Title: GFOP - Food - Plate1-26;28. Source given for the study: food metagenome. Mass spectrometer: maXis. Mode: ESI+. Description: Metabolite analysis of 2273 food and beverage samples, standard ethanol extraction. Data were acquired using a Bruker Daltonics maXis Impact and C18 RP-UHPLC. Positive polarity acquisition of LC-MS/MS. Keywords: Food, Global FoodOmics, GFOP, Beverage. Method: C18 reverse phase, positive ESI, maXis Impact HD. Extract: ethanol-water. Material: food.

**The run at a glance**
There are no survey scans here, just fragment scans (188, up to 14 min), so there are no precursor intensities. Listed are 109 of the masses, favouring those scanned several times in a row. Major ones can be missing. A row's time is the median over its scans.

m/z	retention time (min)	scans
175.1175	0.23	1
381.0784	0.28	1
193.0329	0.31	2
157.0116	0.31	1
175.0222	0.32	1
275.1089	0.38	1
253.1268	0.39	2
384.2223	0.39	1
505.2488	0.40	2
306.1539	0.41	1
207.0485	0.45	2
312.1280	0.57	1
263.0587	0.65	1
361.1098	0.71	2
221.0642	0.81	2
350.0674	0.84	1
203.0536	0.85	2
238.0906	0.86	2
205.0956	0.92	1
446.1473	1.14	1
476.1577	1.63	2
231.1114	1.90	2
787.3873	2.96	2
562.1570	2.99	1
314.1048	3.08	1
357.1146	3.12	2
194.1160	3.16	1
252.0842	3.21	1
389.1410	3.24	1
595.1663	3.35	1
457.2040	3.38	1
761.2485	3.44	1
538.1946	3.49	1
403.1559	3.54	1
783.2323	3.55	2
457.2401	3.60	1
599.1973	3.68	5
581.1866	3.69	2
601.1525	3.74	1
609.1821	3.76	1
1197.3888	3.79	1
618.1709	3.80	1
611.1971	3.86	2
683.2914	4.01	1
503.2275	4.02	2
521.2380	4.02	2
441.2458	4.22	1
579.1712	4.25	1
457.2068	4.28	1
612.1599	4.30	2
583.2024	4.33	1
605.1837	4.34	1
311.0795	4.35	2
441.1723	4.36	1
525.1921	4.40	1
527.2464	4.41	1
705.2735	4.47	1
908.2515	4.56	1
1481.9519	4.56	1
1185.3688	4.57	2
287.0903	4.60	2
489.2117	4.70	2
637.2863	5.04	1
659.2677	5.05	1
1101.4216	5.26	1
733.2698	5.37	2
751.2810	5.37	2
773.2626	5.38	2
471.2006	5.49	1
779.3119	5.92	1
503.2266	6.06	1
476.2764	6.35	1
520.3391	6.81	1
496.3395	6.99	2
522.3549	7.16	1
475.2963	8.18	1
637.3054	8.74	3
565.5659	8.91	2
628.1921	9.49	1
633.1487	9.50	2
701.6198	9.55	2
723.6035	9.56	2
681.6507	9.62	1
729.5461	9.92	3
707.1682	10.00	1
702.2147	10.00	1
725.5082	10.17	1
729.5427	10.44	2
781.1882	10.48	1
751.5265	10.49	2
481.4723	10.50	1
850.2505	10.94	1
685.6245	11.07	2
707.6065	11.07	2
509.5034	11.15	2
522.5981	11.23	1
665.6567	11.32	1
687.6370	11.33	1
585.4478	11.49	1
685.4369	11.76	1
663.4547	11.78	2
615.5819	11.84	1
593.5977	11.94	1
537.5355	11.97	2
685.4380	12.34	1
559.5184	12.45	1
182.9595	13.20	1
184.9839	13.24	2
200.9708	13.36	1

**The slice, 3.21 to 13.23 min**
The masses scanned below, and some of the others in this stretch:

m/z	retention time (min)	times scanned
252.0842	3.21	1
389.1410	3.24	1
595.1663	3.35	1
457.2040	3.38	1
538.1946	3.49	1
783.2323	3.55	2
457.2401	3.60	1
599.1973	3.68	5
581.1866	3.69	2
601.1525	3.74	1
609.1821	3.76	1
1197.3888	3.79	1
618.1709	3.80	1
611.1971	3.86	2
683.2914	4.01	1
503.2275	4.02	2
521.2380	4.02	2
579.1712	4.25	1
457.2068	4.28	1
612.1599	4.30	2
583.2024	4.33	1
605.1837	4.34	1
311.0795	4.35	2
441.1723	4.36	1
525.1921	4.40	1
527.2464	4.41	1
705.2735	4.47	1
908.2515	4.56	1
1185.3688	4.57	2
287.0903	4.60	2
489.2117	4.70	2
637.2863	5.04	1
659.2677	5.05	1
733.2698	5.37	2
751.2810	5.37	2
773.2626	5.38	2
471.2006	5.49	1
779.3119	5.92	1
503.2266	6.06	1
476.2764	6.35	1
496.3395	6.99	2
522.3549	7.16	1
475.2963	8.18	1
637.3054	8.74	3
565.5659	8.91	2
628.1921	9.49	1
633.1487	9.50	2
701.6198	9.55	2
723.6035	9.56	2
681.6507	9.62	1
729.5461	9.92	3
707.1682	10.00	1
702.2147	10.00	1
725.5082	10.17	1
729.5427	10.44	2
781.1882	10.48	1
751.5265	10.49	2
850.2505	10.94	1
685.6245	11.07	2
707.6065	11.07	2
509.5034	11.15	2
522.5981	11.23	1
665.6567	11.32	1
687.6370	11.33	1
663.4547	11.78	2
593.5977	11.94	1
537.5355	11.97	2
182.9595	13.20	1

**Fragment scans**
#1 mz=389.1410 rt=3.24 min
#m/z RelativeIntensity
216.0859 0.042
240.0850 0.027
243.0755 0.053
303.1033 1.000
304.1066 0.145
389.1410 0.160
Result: Ion formula probably C17H25O10+. A better scan would help confirm this.
Fragment ions: 303.1033: C13H19O8+ | 389.1410: C17H25O10+ (precursor)
Candidates for C17H24O10 [M+H]+, with the chance of each: 0.16 COc1cc(C=CC(=O)OCC(O)C(O)C(O)C(O)CO)cc(OC)c1O | 0.84 other

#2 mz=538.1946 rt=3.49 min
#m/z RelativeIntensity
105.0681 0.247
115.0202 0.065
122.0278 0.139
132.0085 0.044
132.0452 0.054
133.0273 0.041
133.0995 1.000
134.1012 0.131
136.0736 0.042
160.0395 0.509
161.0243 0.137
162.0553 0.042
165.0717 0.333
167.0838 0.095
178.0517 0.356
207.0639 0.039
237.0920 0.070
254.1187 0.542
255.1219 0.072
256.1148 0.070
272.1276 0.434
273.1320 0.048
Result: Tentative formulas, best first: C22H36NO12S+ 0.55. Under C22H36NO12S+: fragments: 178.0517 C6H12NO3S+, 167.0838 C13H11+, 165.0717 C10H13S+, 161.0243 C6H9O3S+, 133.0995 C10H13+, 133.0273 C8H5O2+, 115.0202 C5H7OS+, 105.0681 C8H9+.

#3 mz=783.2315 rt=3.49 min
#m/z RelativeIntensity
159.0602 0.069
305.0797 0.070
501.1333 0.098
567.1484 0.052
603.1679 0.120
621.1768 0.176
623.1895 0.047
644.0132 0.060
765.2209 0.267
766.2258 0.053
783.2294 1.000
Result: Ion formula probably C33H44NaO20+.
Fragment ions: 159.0602: C5H12NaO4+ | 765.2209: C33H42NaO19+ | 783.2294: C33H44NaO20+ (precursor)

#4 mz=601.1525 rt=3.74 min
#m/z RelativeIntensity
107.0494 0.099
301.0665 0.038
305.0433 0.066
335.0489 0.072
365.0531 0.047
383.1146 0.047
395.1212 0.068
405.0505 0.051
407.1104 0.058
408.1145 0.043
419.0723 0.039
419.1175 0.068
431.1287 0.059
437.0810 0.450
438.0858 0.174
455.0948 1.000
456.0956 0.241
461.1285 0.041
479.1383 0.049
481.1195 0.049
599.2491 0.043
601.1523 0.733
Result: [M+Na]+ of C27H30O14; a weak lead is Kaempferitrin, CC1OC(Oc2cc(O)c3c(=O)c(OC4OC(C)C(O)C(O)C4O)c(-c4ccc(O)cc4)oc3c2)C(O)C(O)C1O or something close to it. This ion alone may not settle the call.
Fragment ions: 107.0494: C7H7O+ | 405.0505: C20H14NaO8+ | 437.0810: C21H18NaO9+ | 461.1285: C19H25O13+ | 601.1523: C27H30NaO14+ (precursor)

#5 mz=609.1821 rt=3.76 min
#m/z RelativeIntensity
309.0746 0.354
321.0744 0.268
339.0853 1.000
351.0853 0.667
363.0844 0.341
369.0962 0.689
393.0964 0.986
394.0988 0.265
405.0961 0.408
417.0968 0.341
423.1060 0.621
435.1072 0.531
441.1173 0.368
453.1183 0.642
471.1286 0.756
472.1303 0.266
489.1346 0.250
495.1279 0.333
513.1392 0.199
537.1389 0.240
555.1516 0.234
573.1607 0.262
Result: [M+H]+ of C28H32O15; a weak lead is COc1ccc(-c2cc(=O)c3c(O)c(C4OC(CO)C(O)C(O)C4O)c(O)c(C4OC(CO)C(O)C(O)C4O)c3o2)cc1 or something close to it.
Fragment ions: 309.0746: C18H13O5+ | 321.0744: C19H13O5+ | 393.0964: C15H21O12+ | 405.0961: C16H21O12+ | 417.0968: C17H21O12+ | 423.1060: C16H23O13+ | 435.1072: C17H23O13+ | 453.1183: C17H25O14+ | 489.1346: C24H25O11+ | 513.1392: C26H25O11+ | 537.1389: C28H25O11+ | 573.1607: C28H29O13+
Candidates for C28H32O15 [M+H]+, with the chance of each: 0.19 COc1ccc(-c2cc(=O)c3c(O)c(C4OC(CO)C(O)C(O)C4O)c(O)c(C4OC(CO)C(O)C(O)C4O)c3o2)cc1 | 0.10 3,6-Diglucopyranosyl-5,7-dihydroxy-4'-methoxyflavone, COc1ccc(-c2oc3cc(O)c(C4OC(CO)C(O)C(O)C4O)c(O)c3c(=O)c2C2OC(CO)C(O)C(O)C2O)cc1 | 0.71 other

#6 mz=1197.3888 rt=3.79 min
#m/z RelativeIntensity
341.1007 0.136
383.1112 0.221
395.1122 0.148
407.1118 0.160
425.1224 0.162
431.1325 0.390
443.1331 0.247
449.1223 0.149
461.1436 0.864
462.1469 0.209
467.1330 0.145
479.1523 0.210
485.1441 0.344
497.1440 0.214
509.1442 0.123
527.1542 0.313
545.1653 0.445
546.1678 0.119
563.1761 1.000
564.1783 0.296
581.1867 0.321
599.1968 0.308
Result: The ion is C54H69O30+.
Fragment ions: 341.1007: C19H17O6+

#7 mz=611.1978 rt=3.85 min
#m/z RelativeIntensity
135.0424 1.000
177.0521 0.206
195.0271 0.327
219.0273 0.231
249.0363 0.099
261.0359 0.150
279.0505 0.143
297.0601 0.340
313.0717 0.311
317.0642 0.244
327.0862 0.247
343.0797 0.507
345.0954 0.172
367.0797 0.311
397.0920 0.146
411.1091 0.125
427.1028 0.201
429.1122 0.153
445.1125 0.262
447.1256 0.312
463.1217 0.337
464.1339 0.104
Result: Likely Neohesperidin, COc1ccc(C2CC(=O)c3c(O)cc(OC4OC(CO)C(O)C(O)C4OC4OC(C)C(O)C(O)C4O)cc3O2)cc1O or a close isomer (C28H34O15, [M+H]+). A better scan would help confirm this.
Fragment ions: 135.0424: C8H7O2+ | 177.0521: C10H9O3+ | 195.0271: C9H7O5+ | 219.0273: C11H7O5+ | 249.0363: C12H9O6+ | 261.0359: C13H9O6+ | 297.0601: C13H13O8+ | 313.0717: C10H17O11+ | 317.0642: C16H13O7+ | 343.0797: C18H15O7+ | 345.0954: C18H17O7+ | 367.0797: C13H19O12+ | 397.0920: C14H21O13+ | 411.1091: C15H23O13+ | 427.1028: C15H23O14+ | 429.1122: C22H21O9+ | 463.1217: C22H23O11+

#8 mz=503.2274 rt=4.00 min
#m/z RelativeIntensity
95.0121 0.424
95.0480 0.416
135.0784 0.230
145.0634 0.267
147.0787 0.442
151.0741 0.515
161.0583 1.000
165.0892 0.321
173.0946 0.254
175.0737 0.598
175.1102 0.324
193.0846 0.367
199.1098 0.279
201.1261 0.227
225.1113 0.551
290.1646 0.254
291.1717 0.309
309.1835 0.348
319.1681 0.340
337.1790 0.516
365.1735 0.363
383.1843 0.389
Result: Likely formula C27H34O9 ([M+H]+, ion C27H35O9+).
Fragment ions: 95.0121: C5H3O2+ | 95.0480: C6H7O+ | 135.0784: C9H11O+ | 145.0634: C10H9O+ | 147.0787: C10H11O+ | 151.0741: C9H11O2+ | 161.0583: C10H9O2+ | 165.0892: C10H13O2+ | 173.0946: C12H13O+ | 175.0737: C11H11O2+ | 175.1102: C12H15O+ | 193.0846: C11H13O3+ | 199.1098: C14H15O+ | 201.1261: C14H17O+ | 225.1113: C12H17O4+ | 291.1717: C21H23O+ | 309.1835: C21H25O2+ | 319.1681: C22H23O2+ | 383.1843: C23H27O5+

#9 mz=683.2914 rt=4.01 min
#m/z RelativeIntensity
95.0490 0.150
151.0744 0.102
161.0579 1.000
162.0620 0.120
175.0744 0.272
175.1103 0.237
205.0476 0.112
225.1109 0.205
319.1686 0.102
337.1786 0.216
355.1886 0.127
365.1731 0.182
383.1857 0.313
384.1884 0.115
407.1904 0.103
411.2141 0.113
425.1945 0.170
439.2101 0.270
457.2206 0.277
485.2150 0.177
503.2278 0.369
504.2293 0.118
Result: Tentative formulas, best first: C33H47O15+ 0.31. Mass differences fit C6H12O6 to 503.2278.

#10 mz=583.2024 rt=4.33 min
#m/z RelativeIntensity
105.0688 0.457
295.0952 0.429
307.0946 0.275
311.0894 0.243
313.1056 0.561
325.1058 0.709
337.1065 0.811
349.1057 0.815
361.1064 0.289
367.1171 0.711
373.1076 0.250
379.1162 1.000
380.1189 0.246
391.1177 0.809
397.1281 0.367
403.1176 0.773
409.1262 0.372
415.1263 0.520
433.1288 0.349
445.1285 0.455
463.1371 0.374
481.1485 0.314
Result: C27H34O14, [M+H]+: 1-[2,4,6-Trihydroxy-3,5-bis(beta-D-glucopyranosyl)phenyl]-3-phenyl-1-propanone or an isomer (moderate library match). O=C(CCc1ccccc1)c1c(O)c(C2OC(CO)C(O)C(O)C2O)c(O)c(C2OC(CO)C(O)C(O)C2O)c1O.
Fragment ions: 105.0688: C8H9+ | 295.0952: C18H15O4+ | 307.0946: C19H15O4+ | 311.0894: C18H15O5+ | 313.1056: C18H17O5+ | 325.1058: C19H17O5+ | 337.1065: C13H21O10+ | 349.1057: C14H21O10+ | 361.1064: C15H21O10+ | 367.1171: C14H23O11+ | 373.1076: C16H21O10+ | 379.1162: C15H23O11+ | 391.1177: C16H23O11+ | 397.1281: C15H25O12+ | 409.1262: C16H25O12+

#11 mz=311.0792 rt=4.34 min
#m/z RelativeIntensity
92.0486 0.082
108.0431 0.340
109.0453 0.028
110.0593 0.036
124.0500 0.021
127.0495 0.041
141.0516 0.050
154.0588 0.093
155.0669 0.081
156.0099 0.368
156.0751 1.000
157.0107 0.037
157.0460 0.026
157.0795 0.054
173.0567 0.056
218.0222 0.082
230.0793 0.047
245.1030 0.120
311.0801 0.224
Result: [M+H]+ of C12H14N4O4S, probably Sulfadimethoxine, COc1cc(NS(=O)(=O)c2ccc(N)cc2)nc(OC)n1.
Fragment ions: 92.0486: C6H6N+ (piece *c1ccc(N)cc1) | 108.0431: C6H6NO+ | 127.0495: C5H7N2O2+ | 154.0588: C6H8N3O2+ (piece *Nc1cc(OC)nc(OC)n1) | 156.0099: C6H6NO2S+ (piece *S(=O)(=O)c1ccc(N)cc1) | 156.0751: C6H10N3O2+ (piece *Nc1cc(OC)nc(OC)n1) | 218.0222: C6H8N3O4S+ (piece *S(=O)(=O)Nc1cc(OC)nc(OC)n1) | 245.1030: C12H13N4O2+ | 311.0801: C12H15N4O4S+ (precursor)
Candidates for C12H14N4O4S [M+H]+, with the chance of each: 0.79 Sulfadimethoxine, COc1cc(NS(=O)(=O)c2ccc(N)cc2)nc(OC)n1 | 0.09 sulphamoprine, COc1cc(OC)nc(NS(=O)(=O)c2ccc(N)cc2)n1 | 0.05 Sulfadoxine, COc1ncnc(NS(=O)(=O)c2ccc(N)cc2)c1OC | 0.07 other

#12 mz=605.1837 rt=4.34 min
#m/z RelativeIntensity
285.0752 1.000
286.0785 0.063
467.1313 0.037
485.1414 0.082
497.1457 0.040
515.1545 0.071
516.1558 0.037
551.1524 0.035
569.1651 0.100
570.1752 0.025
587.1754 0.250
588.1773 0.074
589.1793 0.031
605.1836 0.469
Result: Elutes with scan 10, and the two masses fit one molecule, C27H34O14, as [M+H]+ there and [M+Na]+ here. Going by this scan only: [M+Na]+ of C27H34O14; best candidate, uncertain: O=C(CCc1ccccc1)c1c(O)c(C2OC(CO)C(O)C(O)C2O)c(O)c(C2OC(CO)C(O)C(O)C2O)c1O.
Fragment ions: 285.0752: C16H13O5+ | 497.1457: C26H25O10+ | 515.1545: C26H27O11+ | 605.1836: C27H34NaO14+ (precursor)
Candidates for C27H34O14 [M+Na]+, with the chance of each: 0.70 O=C(CCc1ccccc1)c1c(O)c(C2OC(CO)C(O)C(O)C2O)c(O)c(C2OC(CO)C(O)C(O)C2O)c1O | 0.30 other

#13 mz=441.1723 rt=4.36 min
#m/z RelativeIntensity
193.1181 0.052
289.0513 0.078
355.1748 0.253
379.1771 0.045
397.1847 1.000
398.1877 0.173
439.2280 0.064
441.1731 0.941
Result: The ion is C19H30NaO10+. A better scan would help confirm this.

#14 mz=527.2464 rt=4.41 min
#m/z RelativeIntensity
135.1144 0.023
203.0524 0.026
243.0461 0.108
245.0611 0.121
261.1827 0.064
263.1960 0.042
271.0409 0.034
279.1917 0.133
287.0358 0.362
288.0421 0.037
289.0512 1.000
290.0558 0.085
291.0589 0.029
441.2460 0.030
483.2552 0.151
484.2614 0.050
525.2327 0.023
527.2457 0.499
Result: Likely formula C24H40O11 ([M+Na]+, ion C24H40NaO11+).
Fragment ions: 483.2552: C23H40NaO9+ | 527.2457: C24H40NaO11+ (precursor)

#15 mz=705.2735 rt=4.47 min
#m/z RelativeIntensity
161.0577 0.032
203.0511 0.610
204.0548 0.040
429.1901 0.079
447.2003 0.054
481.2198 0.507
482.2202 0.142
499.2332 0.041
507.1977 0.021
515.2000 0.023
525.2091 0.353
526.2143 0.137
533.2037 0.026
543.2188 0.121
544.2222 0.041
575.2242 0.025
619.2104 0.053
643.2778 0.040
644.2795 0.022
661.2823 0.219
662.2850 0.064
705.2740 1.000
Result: Mass differences fit CO2 to 661.2823, C6H10O5 to 543.2188, C6H12O6 to 525.2091.

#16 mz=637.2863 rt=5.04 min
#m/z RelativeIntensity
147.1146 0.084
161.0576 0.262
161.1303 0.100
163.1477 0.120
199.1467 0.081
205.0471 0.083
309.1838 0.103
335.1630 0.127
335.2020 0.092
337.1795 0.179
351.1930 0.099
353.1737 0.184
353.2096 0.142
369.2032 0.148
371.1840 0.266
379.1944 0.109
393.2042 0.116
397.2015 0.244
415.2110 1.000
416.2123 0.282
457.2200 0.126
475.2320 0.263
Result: Ion formula probably C32H45O13+. A better scan would help confirm this.
Fragment ions: 147.1146: C11H15+ | 161.0576: C10H9O2+ | 161.1303: C12H17+ | 163.1477: C12H19+ | 199.1467: C15H19+ | 205.0471: C11H9O4+ | 309.1838: C21H25O2+ | 335.1630: C22H23O3+ | 335.2020: C16H31O7+ | 351.1930: C23H27O3+ | 353.2096: C23H29O3+ | 369.2032: C23H29O4+ | 379.1944: C17H31O9+ | 457.2200: C26H33O7+

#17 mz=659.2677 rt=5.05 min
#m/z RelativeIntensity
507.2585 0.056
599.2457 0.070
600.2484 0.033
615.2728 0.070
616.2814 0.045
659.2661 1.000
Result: Ion formula probably C32H44NaO13+.
Fragment ions: 507.2585: C27H39O9+ | 615.2728: C31H44NaO11+ | 659.2661: C32H44NaO13+ (precursor)
Candidates for C32H44O13 [M+Na]+, with the chance of each: 0.11 CC(=O)OC1CC2(O)C(CC(O)C3(C)C(c4ccc(=O)oc4)CCC23O)C2(C)CCC(OC3OC(CO)C(O)C(O)C3O)C=C12 | 0.89 other

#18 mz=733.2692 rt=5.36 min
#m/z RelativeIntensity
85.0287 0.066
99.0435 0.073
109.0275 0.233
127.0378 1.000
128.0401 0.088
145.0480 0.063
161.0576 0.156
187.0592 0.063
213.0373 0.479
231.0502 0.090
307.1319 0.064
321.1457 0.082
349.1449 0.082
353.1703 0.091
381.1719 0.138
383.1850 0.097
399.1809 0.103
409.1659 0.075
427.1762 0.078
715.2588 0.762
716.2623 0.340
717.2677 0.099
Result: Ion formula probably C36H45O16+.
Fragment ions: 85.0287: C4H5O2+ | 99.0435: C5H7O2+ | 109.0275: C6H5O2+ | 127.0378: C6H7O3+ | 145.0480: C6H9O4+ | 161.0576: C10H9O2+ | 187.0592: C8H11O5+ | 213.0373: C9H9O6+ | 231.0502: C9H11O7+ | 307.1319: C20H19O3+ | 321.1457: C21H21O3+ | 349.1449: C15H25O9+ | 353.1703: C22H25O4+ | 381.1719: C16H29O10+ | 409.1659: C17H29O11+ | 715.2588: C36H43O15+

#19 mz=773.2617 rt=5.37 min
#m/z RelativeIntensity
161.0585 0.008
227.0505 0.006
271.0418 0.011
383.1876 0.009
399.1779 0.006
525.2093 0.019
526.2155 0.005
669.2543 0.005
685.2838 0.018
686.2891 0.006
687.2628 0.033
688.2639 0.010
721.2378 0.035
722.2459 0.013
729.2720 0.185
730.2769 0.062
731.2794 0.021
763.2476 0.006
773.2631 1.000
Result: Mass differences fit CO2 to 729.2720, C3H2O3 to 687.2628.

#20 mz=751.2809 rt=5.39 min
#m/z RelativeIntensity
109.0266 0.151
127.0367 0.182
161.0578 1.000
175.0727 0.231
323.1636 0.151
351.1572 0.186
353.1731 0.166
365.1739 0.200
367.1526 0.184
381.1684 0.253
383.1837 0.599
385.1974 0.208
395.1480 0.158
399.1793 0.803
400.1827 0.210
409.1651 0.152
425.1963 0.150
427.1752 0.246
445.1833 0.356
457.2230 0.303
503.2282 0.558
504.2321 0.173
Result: Ion formula probably C36H47O17+.
Fragment ions: 109.0266: C6H5O2+ | 127.0367: C6H7O3+ | 161.0578: C10H9O2+ | 175.0727: C11H11O2+ | 351.1572: C22H23O4+ | 353.1731: C22H25O4+ | 385.1974: C23H29O5+

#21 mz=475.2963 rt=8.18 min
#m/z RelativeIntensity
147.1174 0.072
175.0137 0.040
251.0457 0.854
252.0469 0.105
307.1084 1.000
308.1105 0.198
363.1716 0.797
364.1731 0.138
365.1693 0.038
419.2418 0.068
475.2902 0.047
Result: Likely formula C28H43O4P ([M+H]+, ion C28H44O4P+).
Fragment ions: 147.1174: C11H15+ | 175.0137: C6H8O4P+ | 307.1084: C16H20O4P+ | 363.1716: C20H28O4P+ | 475.2902: C28H44O4P+ (precursor)

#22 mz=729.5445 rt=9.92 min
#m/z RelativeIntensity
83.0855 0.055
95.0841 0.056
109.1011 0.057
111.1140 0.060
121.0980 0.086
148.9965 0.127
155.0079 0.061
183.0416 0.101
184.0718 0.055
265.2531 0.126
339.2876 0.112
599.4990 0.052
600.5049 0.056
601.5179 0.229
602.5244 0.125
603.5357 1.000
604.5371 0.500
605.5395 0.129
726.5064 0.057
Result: Likely formula C41H77O8P ([M+H]+, ion C41H78O8P+).
Fragment ions: 83.0855: C6H11+ | 95.0841: C7H11+ | 109.1011: C8H13+ | 111.1140: C8H15+ | 155.0079: C3H8O5P+ | 265.2531: C18H33O+ | 339.2876: C21H39O3+ | 599.4990: C39H67O4+ | 601.5179: C39H69O4+

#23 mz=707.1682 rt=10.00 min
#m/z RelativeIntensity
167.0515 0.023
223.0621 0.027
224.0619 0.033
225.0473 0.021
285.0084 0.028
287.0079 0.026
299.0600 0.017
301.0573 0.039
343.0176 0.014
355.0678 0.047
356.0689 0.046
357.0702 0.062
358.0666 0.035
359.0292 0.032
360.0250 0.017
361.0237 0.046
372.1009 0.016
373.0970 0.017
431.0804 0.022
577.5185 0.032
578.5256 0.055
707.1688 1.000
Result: Reads as siloxane background ion. A better scan would help confirm this.

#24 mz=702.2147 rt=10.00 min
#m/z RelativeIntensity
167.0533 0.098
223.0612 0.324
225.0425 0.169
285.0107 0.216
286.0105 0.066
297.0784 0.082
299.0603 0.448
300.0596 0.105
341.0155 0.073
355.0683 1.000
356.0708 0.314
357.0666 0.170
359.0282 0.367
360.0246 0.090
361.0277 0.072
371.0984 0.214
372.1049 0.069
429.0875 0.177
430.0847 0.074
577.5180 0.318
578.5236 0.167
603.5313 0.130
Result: Reads as siloxane background ion.

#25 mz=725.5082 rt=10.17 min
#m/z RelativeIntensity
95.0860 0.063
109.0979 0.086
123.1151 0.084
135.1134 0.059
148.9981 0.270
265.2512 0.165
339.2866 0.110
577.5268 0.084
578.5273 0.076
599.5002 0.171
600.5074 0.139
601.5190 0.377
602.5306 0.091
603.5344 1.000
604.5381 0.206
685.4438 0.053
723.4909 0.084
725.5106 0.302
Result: Likely CCCCCC=CCC=CCCCCCCCC(=O)OCC(COP(=O)(O)OCC)OC(=O)CCCCCCCC=CCC=CCCCCC or a close isomer (C41H73O8P, [M+H]+). A better scan would help confirm this.
Fragment ions: 95.0860: C7H11+ | 123.1151: C9H15+ | 148.9981: C4H6O4P+ | 265.2512: C18H33O+ | 339.2866: C21H39O3+ | 599.5002: C39H67O4+ | 601.5190: C39H69O4+ | 603.5344: C39H71O4+ | 725.5106: C41H74O8P+ (precursor)
Candidates for C41H73O8P [M+H]+, with the chance of each: 0.37 CCCCCC=CCC=CCCCCCCCC(=O)OCC(COP(=O)(O)OCC)OC(=O)CCCCCCCC=CCC=CCCCCC | 0.14 CCC=CCC=CCC=CCCCCCCCCCC(=O)OC(COC(=O)CCCCCCCC=CCCCCCC)COP(=O)(O)OCC | 0.04 CCCCC=CCCCCCCCC(=O)OCC(COP(=O)(O)OCC)OC(=O)CCCCCCCCC=CCC=CCC=CCCCCC | 0.45 other

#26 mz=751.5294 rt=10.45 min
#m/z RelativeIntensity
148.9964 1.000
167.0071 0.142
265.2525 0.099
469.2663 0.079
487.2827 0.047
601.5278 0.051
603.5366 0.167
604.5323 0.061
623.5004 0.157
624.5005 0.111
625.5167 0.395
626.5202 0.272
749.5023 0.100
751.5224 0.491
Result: Likely formula C41H77O8P ([M+Na]+, ion C41H77NaO8P+).
Fragment ions: 148.9964: C2H7NaO4P+ | 265.2525: C18H33O+ | 487.2827: C25H44O7P+ | 751.5224: C41H77NaO8P+ (precursor)

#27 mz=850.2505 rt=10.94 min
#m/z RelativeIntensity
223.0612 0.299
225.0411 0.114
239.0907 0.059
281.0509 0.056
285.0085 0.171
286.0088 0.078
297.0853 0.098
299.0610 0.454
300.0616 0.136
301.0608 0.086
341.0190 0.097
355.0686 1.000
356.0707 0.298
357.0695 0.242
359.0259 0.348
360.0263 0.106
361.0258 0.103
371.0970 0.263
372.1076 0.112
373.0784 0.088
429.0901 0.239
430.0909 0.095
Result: Reads as siloxane background ion.

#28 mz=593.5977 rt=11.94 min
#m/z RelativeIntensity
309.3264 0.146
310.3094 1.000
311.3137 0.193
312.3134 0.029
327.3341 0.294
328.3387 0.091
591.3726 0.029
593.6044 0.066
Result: Likely CCCCCCCCCCCCCCCCCC(=O)NCCNC(=O)CCCCCCCCCCCCCCCCC or a close isomer (C38H76N2O2, [M+H]+).
Fragment ions: 309.3264: C20H41N2+ | 310.3094: C20H40NO+ | 327.3341: C20H43N2O+

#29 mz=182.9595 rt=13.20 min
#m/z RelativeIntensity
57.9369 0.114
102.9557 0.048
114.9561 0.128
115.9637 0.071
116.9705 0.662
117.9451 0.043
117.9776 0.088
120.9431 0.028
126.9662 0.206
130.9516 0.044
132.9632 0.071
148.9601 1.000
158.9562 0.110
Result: Reads as inorganic or metal-containing ion.

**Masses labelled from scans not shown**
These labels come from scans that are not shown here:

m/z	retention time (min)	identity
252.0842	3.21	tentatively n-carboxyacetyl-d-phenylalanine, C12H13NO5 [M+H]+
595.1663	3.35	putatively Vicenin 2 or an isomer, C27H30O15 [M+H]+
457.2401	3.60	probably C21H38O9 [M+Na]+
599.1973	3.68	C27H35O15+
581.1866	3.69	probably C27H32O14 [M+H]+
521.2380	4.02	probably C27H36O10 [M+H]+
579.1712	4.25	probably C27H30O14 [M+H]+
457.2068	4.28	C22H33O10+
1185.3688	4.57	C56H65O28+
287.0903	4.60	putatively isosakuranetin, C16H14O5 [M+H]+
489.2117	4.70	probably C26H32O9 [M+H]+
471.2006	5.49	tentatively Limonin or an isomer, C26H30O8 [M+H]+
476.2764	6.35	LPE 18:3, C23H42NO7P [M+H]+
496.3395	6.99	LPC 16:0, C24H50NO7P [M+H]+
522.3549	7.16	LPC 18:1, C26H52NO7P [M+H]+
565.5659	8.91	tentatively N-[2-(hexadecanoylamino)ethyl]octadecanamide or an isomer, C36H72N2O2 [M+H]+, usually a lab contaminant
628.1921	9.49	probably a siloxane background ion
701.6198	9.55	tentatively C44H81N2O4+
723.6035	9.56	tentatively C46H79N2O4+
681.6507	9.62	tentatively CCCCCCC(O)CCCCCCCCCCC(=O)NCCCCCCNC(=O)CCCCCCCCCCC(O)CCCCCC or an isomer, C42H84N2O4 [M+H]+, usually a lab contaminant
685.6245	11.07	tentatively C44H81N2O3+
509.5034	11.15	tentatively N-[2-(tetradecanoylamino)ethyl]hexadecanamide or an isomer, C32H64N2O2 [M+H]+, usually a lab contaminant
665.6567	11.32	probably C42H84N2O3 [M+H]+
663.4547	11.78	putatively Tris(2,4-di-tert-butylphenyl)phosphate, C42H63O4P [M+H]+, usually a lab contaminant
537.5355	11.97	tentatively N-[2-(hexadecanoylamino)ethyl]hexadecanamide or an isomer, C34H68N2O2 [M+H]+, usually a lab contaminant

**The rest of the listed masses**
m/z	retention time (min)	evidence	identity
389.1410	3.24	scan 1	tentatively C17H25O10+
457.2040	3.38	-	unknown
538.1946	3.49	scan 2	unknown
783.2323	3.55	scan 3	tentatively C33H44NaO20+
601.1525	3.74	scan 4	tentatively Kaempferitrin or an isomer, C27H30O14 [M+Na]+
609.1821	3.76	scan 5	tentatively COc1ccc(-c2cc(=O)c3c(O)c(C4OC(CO)C(O)C(O)C4O)c(O)c(C4OC(CO)C(O)C(O)C4O)c3o2)cc1 or an isomer, C28H32O15 [M+H]+
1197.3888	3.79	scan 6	C54H69O30+
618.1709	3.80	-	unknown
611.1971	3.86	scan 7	likely Neohesperidin or an isomer, C28H34O15 [M+H]+
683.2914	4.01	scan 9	unknown
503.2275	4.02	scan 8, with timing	probably [M+H-H2O]+ of the molecule that gives 521.2380 (C27H36O10)
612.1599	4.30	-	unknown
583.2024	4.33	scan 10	tentatively 1-[2,4,6-Trihydroxy-3,5-bis(beta-D-glucopyranosyl)phenyl]-3-phenyl-1-propanone or an isomer, C27H34O14 [M+H]+
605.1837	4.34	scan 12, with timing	tentatively O=C(CCc1ccccc1)c1c(O)c(C2OC(CO)C(O)C(O)C2O)c(O)c(C2OC(CO)C(O)C(O)C2O)c1O, C27H34O14 [M+Na]+, though it may just be [M+Na]+ of the molecule that gives 583.2024 (C27H34O14)
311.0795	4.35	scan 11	likely Sulfadimethoxine, C12H14N4O4S [M+H]+, often an added standard
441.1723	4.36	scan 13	probably C19H30NaO10+
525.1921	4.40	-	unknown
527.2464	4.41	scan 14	probably C24H40O11 [M+Na]+
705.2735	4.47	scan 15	unknown
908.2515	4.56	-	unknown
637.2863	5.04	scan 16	tentatively C32H45O13+
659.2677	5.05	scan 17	tentatively C32H44NaO13+
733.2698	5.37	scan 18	tentatively C36H45O16+
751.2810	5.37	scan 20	tentatively C36H47O17+
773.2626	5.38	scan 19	unknown
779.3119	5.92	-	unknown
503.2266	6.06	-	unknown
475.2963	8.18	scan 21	probably C28H43O4P [M+H]+
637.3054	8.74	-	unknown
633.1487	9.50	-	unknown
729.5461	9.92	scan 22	probably C41H77O8P [M+H]+
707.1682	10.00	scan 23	probably a siloxane background ion
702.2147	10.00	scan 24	probably a siloxane background ion
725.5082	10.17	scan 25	likely CCCCCC=CCC=CCCCCCCCC(=O)OCC(COP(=O)(O)OCC)OC(=O)CCCCCCCC=CCC=CCCCCC or an isomer, C41H73O8P [M+H]+
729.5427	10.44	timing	probably [M+H]+ of the molecule that gives 751.5265 (C41H77O8P)
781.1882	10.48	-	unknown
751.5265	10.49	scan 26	probably C41H77O8P [M+Na]+
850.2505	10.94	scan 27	probably a siloxane background ion
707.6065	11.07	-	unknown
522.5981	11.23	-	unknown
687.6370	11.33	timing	probably [M+Na]+ of the molecule that gives 665.6567 (C42H84N2O3)
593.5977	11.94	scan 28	likely CCCCCCCCCCCCCCCCCC(=O)NCCNC(=O)CCCCCCCCCCCCCCCCC or an isomer, C38H76N2O2 [M+H]+, usually a lab contaminant
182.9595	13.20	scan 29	probably an inorganic or metal-containing ion

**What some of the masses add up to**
- At 4.02 min, 2 masses probably come from one molecule, C27H36O10: 521.2380 [M+H]+ and 503.2275 [M+H-H2O]+.
- At 10.49 min, 2 masses probably come from one molecule, C41H77O8P: 751.5265 [M+Na]+ and 729.5427 [M+H]+.
- At 11.32 min, 2 masses probably come from one molecule, C42H84N2O3: 665.6567 [M+H]+ and 687.6370 [M+Na]+.